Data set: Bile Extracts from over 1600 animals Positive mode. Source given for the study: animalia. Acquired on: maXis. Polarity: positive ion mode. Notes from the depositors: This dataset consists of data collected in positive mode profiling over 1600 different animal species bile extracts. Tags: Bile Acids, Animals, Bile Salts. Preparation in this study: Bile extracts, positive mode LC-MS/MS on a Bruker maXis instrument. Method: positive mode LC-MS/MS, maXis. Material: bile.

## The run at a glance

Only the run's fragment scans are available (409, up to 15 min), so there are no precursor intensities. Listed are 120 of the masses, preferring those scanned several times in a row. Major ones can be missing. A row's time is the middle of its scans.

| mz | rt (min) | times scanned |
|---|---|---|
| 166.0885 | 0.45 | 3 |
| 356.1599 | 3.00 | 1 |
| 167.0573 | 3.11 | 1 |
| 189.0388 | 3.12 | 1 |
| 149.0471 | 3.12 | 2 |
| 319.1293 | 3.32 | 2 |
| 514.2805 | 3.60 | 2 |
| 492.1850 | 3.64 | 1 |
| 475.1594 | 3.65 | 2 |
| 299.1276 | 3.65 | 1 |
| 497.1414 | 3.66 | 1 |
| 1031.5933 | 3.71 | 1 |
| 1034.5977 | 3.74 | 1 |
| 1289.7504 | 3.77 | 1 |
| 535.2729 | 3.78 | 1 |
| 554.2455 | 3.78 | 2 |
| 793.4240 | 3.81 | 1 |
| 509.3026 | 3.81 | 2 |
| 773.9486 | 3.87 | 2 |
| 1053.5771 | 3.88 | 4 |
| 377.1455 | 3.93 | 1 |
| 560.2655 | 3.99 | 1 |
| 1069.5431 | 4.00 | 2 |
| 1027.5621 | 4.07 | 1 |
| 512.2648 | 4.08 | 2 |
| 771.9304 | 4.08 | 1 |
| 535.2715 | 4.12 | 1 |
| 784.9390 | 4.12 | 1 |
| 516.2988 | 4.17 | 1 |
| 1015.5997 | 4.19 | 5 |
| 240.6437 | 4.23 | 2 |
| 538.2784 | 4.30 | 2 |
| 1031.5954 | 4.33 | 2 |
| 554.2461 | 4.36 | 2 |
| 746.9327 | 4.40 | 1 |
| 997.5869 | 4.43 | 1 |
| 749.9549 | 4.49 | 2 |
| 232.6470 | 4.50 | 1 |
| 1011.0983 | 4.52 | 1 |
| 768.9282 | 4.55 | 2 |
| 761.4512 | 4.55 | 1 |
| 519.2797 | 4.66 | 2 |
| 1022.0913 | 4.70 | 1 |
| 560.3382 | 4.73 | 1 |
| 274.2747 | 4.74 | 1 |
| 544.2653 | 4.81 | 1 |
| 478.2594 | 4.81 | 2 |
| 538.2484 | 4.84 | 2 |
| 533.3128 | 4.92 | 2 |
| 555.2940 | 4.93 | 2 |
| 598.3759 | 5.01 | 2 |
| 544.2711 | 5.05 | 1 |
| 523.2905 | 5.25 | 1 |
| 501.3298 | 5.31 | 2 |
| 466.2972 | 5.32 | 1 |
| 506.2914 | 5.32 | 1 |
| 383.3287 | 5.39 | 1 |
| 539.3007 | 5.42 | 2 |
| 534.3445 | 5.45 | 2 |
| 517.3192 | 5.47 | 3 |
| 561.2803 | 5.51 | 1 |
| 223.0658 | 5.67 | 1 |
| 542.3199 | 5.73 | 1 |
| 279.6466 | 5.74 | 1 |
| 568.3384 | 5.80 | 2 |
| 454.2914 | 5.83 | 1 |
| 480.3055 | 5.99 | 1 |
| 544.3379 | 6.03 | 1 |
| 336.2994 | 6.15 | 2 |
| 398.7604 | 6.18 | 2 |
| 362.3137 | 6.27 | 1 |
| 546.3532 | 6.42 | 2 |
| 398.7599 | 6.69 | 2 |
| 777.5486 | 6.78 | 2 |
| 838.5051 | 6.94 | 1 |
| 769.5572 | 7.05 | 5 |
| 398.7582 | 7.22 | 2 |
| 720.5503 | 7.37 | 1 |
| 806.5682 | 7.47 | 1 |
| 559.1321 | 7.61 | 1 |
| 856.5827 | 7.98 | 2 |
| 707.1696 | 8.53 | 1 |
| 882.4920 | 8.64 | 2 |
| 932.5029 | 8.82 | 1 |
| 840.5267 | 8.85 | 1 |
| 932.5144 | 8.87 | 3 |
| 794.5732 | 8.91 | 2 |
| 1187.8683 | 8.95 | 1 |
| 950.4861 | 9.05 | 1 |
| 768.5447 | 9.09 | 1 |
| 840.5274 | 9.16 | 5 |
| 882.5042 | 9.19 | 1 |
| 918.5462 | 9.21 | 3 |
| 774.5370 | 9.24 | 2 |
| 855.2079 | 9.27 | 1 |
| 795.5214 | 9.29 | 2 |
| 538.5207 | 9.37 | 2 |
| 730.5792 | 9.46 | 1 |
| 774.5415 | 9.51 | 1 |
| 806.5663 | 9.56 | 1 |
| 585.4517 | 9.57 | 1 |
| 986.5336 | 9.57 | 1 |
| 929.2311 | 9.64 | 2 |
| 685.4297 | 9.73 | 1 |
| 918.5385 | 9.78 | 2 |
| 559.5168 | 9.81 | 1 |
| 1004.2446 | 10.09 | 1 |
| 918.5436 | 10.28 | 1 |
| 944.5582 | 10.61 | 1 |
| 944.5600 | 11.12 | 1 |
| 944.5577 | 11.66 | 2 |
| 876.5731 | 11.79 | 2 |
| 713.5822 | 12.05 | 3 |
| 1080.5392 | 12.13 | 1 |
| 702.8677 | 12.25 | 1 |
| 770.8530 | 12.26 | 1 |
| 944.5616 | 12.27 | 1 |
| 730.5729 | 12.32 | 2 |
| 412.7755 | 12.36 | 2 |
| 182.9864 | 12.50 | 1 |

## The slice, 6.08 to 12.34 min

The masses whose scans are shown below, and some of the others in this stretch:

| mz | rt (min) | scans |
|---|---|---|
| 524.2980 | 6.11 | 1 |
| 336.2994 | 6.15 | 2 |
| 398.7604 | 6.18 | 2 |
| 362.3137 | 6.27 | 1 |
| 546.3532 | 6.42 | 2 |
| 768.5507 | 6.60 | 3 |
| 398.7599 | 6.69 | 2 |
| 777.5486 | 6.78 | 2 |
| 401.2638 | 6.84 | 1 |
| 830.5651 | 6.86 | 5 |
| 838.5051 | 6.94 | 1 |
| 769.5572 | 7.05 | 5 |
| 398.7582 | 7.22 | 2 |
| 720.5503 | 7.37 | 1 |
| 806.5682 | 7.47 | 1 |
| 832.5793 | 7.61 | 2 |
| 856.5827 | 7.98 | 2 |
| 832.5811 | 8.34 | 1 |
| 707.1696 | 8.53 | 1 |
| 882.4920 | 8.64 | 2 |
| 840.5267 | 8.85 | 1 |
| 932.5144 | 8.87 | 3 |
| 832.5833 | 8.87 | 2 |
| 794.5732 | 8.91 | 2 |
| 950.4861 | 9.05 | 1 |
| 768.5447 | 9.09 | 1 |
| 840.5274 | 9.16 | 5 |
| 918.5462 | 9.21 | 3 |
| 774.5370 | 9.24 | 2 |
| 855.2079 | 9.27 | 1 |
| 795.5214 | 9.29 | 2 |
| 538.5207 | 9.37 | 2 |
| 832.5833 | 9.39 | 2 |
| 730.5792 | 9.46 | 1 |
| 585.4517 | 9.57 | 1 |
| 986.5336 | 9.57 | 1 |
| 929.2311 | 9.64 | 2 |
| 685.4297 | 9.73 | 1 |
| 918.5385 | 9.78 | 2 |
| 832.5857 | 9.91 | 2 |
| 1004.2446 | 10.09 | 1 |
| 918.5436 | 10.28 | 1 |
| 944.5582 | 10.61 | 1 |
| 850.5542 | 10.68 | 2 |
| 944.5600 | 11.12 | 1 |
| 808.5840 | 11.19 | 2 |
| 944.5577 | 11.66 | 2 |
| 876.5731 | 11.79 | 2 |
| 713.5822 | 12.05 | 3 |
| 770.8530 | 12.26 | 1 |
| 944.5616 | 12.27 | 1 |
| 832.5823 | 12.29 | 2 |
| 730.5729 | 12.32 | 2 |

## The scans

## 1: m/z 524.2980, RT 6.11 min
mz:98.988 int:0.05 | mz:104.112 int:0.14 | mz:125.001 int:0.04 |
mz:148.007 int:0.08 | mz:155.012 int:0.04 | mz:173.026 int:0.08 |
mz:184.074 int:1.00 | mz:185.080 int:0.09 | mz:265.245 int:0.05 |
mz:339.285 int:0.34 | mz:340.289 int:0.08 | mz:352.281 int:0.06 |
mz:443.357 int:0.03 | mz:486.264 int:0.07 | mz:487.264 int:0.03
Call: Tentatively the lipid LPS 18:1 (C24H46NO9P, [M+H]+).
Fragment ions:
  m/z 352.281 C21H38NO3+

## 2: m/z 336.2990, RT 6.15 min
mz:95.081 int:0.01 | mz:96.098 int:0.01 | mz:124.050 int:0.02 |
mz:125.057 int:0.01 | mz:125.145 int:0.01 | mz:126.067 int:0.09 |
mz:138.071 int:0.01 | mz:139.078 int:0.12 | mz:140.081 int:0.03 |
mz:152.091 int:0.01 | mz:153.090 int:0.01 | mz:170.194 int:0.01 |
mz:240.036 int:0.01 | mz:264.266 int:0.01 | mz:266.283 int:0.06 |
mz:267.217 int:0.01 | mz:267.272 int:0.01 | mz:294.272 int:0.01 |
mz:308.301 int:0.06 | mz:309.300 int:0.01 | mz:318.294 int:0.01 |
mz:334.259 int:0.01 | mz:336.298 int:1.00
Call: Ion formula probably C20H38N3O+. This scan alone may not settle the call.

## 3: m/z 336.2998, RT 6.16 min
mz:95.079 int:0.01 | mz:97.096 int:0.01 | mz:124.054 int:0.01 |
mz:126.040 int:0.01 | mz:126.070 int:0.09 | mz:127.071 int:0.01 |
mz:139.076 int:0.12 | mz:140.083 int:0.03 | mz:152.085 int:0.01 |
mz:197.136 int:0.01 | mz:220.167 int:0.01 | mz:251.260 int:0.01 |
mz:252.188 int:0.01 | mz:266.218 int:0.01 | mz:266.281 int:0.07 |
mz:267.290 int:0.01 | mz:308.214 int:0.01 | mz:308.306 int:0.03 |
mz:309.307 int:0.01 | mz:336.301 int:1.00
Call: Ion formula probably C20H38N3O+. This scan alone may not settle the call.

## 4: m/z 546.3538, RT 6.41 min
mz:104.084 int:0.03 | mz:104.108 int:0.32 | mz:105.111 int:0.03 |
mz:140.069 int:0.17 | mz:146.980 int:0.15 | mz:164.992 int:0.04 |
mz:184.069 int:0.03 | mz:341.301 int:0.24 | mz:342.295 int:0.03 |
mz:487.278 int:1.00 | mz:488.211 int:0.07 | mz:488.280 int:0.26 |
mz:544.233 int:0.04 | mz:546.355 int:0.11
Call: Likely the lipid LPC 18:0 (C26H54NO7P, [M+Na]+). This scan alone may not settle the call.
Fragment ions:
  m/z 546.355 C26H54NNaO7P+ (precursor)
  m/z 487.278 C23H45NaO7P+ (C3H9N lost)
  m/z 164.992 C2H7NaO5P+
  m/z 140.069 C5H11NNaO2+

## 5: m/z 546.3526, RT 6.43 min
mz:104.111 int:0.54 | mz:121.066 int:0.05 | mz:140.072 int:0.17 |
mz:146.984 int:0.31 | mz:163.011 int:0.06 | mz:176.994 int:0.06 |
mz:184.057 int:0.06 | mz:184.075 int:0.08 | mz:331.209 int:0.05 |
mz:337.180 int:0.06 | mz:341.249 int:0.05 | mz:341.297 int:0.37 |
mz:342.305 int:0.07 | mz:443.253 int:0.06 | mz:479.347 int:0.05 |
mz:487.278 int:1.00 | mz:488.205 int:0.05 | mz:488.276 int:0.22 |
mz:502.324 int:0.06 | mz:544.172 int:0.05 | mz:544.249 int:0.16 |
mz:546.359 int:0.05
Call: Tentatively the lipid LPC 18:0 (C26H54NO7P, [M+Na]+).
Fragment ions:
  m/z 488.276 C22H44NNaO7P+ (C4H10 lost)
  m/z 487.278 C23H45NaO7P+ (C3H9N lost)
  m/z 479.347 C25H52O6P+ (CH2NNaO lost)
  m/z 443.253 C21H41NaO6P+
  m/z 341.249 C23H33O2+
  m/z 184.057 C6H11NNaO4+
  m/z 146.984 C4H4O4P+

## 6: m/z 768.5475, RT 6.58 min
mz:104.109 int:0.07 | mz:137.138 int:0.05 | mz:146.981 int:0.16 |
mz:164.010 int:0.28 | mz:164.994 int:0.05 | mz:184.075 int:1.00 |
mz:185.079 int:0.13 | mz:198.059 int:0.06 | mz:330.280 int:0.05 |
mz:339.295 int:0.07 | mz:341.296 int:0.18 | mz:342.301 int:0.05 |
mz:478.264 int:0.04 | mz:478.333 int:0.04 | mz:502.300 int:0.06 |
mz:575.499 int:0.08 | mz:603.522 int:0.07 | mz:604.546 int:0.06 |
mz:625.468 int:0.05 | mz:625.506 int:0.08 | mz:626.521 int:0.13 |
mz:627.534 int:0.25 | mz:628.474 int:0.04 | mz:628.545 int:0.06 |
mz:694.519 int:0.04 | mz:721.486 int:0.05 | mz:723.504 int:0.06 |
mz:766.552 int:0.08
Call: Ion formula probably C43H79NO8P+. Likely class: Glycerophospholipids.
Fragment ions:
  m/z 627.534 C41H71O4+
  m/z 626.521 C37H73NO4P+
  m/z 330.280 C22H36NO+
  m/z 164.994 C4H6O5P+
  m/z 164.010 C4H7NO4P+

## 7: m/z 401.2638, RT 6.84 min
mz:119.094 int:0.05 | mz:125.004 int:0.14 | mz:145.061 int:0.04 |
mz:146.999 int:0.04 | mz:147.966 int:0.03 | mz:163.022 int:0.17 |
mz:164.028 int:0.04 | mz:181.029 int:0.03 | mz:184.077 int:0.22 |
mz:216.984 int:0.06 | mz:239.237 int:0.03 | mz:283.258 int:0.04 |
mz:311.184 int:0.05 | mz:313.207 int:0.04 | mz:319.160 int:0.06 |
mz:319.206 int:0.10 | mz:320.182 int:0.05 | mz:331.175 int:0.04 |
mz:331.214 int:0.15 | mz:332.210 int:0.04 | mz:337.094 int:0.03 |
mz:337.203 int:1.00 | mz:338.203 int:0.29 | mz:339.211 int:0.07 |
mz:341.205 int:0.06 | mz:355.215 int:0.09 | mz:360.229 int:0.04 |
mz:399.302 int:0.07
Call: Ion formula probably C23H38NaO4+. This scan alone may not settle the call. Some main peaks are unassigned, so the spectrum may be mixed.

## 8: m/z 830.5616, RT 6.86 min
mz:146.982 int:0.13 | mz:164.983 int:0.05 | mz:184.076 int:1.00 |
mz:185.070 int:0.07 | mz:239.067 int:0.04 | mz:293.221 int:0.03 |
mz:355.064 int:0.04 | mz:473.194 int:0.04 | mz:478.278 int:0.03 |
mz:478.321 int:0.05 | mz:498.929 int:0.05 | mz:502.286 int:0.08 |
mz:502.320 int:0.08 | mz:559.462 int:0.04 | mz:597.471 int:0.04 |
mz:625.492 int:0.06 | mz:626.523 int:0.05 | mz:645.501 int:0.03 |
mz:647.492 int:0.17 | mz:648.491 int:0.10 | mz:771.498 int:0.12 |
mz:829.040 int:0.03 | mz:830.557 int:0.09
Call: Ion formula probably C46H82NNaO8P+. Likely class: Glycerophospholipids. This scan alone may not settle the call.
Fragment ions:
  m/z 830.557 C46H82NNaO8P+ (precursor)
  m/z 771.498 C43H73NaO8P+ (C3H9N lost)
  m/z 502.286 C23H46NNaO7P+
  m/z 184.076 C12H10NO+
  m/z 146.982 C2H5NaO4P+

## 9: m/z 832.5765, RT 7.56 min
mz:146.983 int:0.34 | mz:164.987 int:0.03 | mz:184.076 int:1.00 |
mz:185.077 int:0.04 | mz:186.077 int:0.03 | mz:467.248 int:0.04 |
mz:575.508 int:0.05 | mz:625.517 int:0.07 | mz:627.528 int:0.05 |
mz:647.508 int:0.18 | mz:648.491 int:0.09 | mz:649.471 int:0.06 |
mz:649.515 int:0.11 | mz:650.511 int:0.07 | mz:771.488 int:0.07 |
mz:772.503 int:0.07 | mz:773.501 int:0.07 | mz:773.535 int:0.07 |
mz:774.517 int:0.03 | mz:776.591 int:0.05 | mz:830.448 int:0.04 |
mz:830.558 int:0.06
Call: Ion formula probably C46H82NNaO8P+. What was isolated is the M+2 isotope of that ion.

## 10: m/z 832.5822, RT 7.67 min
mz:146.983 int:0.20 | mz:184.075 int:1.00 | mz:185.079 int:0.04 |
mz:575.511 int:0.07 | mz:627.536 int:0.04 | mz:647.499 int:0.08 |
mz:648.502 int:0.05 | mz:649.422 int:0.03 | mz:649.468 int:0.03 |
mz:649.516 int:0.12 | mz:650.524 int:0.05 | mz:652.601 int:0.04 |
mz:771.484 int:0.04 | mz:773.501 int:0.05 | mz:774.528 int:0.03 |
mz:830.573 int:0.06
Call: Likely the lipid PC 40:7 (C48H82NO8P, [M+H]+).
Fragment ions:
  m/z 652.601 C44H78NO2+
  m/z 627.536 C41H71O4+
  m/z 184.075 C12H10NO+
  m/z 146.983 C4H4O4P+

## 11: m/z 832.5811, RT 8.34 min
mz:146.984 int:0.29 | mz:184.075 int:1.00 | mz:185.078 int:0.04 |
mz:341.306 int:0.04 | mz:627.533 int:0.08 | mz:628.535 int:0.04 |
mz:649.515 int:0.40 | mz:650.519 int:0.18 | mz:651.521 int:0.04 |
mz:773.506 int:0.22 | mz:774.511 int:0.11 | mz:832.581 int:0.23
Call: Ion formula probably C46H84NNaO8P+. Likely class: Glycerophospholipids.
Fragment ions:
  m/z 832.581 C46H84NNaO8P+ (precursor)
  m/z 773.506 C43H75NaO8P+ (C3H9N lost)
  m/z 146.984 C4H4O4P+

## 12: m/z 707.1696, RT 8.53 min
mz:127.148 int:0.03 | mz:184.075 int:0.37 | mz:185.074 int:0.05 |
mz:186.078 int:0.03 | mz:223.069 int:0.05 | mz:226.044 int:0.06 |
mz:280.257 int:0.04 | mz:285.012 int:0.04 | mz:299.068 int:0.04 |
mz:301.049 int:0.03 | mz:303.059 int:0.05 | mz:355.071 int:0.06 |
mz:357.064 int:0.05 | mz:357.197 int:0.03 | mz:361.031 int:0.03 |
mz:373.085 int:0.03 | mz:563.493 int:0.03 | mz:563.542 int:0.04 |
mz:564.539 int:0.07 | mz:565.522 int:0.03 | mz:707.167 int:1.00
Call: Likely siloxane background ion. This scan alone may not settle the call.

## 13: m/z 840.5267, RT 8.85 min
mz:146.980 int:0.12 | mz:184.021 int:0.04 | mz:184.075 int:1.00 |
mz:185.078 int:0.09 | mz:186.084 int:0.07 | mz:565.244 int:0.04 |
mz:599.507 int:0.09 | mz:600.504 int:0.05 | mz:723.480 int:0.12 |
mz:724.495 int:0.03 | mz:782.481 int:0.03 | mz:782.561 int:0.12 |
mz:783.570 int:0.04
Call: Ion formula probably C43H80NNaO11P+. Another ion of the same compound would help confirm this.
Fragment ions:
  m/z 600.504 C33H72NNaO4P+
  m/z 599.507 C39H67O4+
  m/z 184.075 C12H10NO+
  m/z 184.021 C5H7NNaO5+

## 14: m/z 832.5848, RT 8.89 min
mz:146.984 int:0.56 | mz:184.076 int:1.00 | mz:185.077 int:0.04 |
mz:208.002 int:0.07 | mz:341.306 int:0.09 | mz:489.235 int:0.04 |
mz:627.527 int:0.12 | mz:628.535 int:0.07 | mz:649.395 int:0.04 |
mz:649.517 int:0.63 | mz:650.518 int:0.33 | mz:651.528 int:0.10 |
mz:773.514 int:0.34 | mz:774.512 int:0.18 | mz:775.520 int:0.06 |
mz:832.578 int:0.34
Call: Ion formula probably C46H84NNaO8P+. Likely class: Glycerophospholipids.
Fragment ions:
  m/z 832.578 C46H84NNaO8P+ (precursor)
  m/z 775.520 C43H77NaO8P+ (C3H7N lost)
  m/z 773.514 C43H75NaO8P+ (C3H9N lost)
  m/z 489.235 C25H39NaO6P+
  m/z 341.306 C21H41O3+
  m/z 184.076 C12H10NO+
  m/z 146.984 C4H4O4P+

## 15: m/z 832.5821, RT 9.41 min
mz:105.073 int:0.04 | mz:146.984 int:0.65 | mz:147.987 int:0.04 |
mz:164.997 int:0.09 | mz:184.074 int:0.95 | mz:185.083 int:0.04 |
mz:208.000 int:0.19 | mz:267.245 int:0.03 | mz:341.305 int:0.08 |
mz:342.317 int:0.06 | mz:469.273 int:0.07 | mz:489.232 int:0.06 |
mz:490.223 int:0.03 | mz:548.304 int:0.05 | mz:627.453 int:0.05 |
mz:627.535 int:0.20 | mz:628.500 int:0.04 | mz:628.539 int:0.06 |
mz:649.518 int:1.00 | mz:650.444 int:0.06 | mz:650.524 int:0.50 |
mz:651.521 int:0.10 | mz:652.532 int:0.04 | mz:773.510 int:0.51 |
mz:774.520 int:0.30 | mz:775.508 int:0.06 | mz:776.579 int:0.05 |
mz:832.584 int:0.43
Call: Ion formula probably C46H84NNaO8P+. Likely class: Glycerophospholipids.
Fragment ions:
  m/z 832.584 C46H84NNaO8P+ (precursor)
  m/z 773.510 C43H75NaO8P+ (C3H9N lost)
  m/z 342.317 C24H40N+
  m/z 341.305 C21H41O3+
  m/z 146.984 C4H4O4P+

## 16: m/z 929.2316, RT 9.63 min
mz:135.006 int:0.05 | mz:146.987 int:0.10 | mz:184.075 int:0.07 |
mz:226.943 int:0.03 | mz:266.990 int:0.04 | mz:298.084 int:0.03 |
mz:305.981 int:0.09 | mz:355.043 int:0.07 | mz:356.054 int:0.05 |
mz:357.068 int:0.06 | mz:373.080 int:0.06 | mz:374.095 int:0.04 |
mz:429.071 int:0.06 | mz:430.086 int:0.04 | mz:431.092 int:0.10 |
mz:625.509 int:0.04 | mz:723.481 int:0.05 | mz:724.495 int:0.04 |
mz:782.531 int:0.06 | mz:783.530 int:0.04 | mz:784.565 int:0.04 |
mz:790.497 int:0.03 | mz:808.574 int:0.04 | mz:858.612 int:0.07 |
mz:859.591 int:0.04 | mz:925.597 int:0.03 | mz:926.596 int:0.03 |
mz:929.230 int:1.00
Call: Likely siloxane background ion. This scan alone may not settle the call.

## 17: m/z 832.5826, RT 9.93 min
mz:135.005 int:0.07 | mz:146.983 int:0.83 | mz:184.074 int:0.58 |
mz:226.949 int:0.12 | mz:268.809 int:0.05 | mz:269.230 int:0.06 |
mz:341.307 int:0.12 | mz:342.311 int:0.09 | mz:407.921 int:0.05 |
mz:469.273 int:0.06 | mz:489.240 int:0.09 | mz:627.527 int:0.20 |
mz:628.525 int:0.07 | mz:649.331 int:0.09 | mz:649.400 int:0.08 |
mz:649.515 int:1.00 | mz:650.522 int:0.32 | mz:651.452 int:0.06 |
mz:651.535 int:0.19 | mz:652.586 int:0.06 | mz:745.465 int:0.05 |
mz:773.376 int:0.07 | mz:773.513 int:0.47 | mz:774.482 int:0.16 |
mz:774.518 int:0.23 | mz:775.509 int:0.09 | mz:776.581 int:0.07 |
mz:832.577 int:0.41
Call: Ion formula probably C46H84NNaO8P+. Likely class: Glycerophospholipids.
Fragment ions:
  m/z 832.577 C46H84NNaO8P+ (precursor)
  m/z 773.513 C43H75NaO8P+ (C3H9N lost)
  m/z 489.240 C25H39NaO6P+
  m/z 342.311 C22H41NNa+
  m/z 135.005 C5H4NaO3+

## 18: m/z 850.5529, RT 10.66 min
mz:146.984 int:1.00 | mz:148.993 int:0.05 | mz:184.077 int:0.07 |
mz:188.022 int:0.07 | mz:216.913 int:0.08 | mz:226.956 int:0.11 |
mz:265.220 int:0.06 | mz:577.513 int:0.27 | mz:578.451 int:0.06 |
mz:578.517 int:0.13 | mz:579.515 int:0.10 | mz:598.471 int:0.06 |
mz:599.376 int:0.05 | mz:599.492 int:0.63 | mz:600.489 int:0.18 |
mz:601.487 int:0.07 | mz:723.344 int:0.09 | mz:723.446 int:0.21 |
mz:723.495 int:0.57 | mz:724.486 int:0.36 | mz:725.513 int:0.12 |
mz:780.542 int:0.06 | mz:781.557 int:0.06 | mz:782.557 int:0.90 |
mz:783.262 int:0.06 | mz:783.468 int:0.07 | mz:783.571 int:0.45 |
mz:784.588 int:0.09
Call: Ion formula probably C45H82NNaO10P+. Another ion of the same compound would help confirm this.
Fragment ions:
  m/z 226.956 C2H5NaO9P+
  m/z 146.984 C4H4O4P+

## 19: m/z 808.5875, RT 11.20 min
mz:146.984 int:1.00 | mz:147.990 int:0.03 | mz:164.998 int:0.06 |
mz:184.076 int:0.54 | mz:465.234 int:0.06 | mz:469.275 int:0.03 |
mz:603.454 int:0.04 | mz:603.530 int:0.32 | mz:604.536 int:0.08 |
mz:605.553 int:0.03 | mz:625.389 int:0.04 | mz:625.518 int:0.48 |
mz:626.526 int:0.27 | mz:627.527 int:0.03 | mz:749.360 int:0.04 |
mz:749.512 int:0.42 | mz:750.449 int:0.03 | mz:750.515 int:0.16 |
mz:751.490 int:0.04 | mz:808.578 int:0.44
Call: Ion formula probably C44H84NNaO8P+. Likely class: Glycerophospholipids. This scan alone may not settle the call.
Fragment ions:
  m/z 808.578 C44H84NNaO8P+ (precursor)
  m/z 749.512 C41H75NaO8P+ (C3H9N lost)
  m/z 465.234 C23H39NaO6P+
  m/z 184.076 C12H10NO+
  m/z 146.984 C4H4O4P+

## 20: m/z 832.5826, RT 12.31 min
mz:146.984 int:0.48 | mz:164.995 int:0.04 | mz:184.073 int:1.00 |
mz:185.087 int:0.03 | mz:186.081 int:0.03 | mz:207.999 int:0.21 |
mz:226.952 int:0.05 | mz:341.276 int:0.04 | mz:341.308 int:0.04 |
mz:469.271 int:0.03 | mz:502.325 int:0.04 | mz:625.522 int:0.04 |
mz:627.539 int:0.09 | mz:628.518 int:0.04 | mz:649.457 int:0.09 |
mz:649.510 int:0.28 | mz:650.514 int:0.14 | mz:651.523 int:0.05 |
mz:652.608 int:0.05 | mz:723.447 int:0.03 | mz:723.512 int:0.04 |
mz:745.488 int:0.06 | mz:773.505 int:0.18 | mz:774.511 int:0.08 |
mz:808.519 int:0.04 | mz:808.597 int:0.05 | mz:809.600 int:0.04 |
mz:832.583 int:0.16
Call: Ion formula probably C46H84NNaO8P+. Likely class: Glycerophospholipids.
Fragment ions:
  m/z 832.583 C46H84NNaO8P+ (precursor)
  m/z 773.505 C43H75NaO8P+ (C3H9N lost)
  m/z 625.522 C41H69O4+
  m/z 146.984 C4H4O4P+

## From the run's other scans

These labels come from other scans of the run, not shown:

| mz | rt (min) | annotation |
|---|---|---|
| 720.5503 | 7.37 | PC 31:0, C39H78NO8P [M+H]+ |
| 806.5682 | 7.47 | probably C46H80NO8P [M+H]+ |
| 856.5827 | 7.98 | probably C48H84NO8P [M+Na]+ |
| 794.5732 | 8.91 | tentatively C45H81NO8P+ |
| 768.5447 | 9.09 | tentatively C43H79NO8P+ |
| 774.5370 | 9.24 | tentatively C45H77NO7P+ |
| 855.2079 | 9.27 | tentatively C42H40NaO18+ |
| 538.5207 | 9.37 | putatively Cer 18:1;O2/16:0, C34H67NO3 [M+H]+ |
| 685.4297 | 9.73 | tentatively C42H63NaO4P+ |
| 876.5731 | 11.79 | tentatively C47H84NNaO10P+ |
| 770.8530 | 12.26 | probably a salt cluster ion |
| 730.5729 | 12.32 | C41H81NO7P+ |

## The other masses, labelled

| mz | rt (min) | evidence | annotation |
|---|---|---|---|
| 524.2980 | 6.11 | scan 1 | tentatively LPS 18:1, C24H46NO9P [M+H]+ |
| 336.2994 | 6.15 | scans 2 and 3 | tentatively C20H38N3O+ |
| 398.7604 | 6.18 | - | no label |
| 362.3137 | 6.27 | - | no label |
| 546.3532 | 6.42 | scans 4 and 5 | likely LPC 18:0, C26H54NO7P [M+Na]+ |
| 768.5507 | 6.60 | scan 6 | tentatively C43H79NO8P+ |
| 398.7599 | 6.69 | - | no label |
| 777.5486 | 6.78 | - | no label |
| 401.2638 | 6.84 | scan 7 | tentatively C23H38NaO4+ (the spectrum may be mixed) |
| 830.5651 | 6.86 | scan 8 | tentatively C46H82NNaO8P+ |
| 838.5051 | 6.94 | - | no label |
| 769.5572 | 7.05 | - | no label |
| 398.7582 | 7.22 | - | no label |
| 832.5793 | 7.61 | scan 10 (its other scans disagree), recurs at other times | likely PC 40:7, C48H82NO8P [M+H]+ (perhaps background, or a peak's tail) |
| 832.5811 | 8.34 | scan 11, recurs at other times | tentatively C46H84NNaO8P+ (perhaps background, or a peak's tail) |
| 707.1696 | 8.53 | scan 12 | probably a siloxane background ion |
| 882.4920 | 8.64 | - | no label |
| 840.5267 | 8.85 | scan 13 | tentatively C43H80NNaO11P+ |
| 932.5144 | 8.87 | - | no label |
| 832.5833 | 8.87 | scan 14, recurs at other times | tentatively C46H84NNaO8P+ (perhaps background, or a peak's tail) |
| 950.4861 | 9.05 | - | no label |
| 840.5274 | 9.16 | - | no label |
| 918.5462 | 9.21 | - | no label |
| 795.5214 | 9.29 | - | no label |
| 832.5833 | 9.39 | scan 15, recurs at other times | tentatively C46H84NNaO8P+ (perhaps background, or a peak's tail) |
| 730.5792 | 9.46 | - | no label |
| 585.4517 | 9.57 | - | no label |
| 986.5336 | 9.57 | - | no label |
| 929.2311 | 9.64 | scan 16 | probably a siloxane background ion |
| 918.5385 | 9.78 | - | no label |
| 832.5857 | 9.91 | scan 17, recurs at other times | tentatively C46H84NNaO8P+ (perhaps background, or a peak's tail) |
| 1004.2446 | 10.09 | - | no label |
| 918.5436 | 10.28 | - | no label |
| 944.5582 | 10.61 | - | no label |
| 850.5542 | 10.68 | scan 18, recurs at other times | tentatively C45H82NNaO10P+ (perhaps background, or a peak's tail) |
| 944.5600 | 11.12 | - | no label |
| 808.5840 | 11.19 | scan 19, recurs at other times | tentatively C44H84NNaO8P+ (perhaps background, or a peak's tail) |
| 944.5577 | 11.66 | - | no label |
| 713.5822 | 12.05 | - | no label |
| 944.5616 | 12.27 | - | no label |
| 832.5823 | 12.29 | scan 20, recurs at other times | tentatively C46H84NNaO8P+ (perhaps background, or a peak's tail) |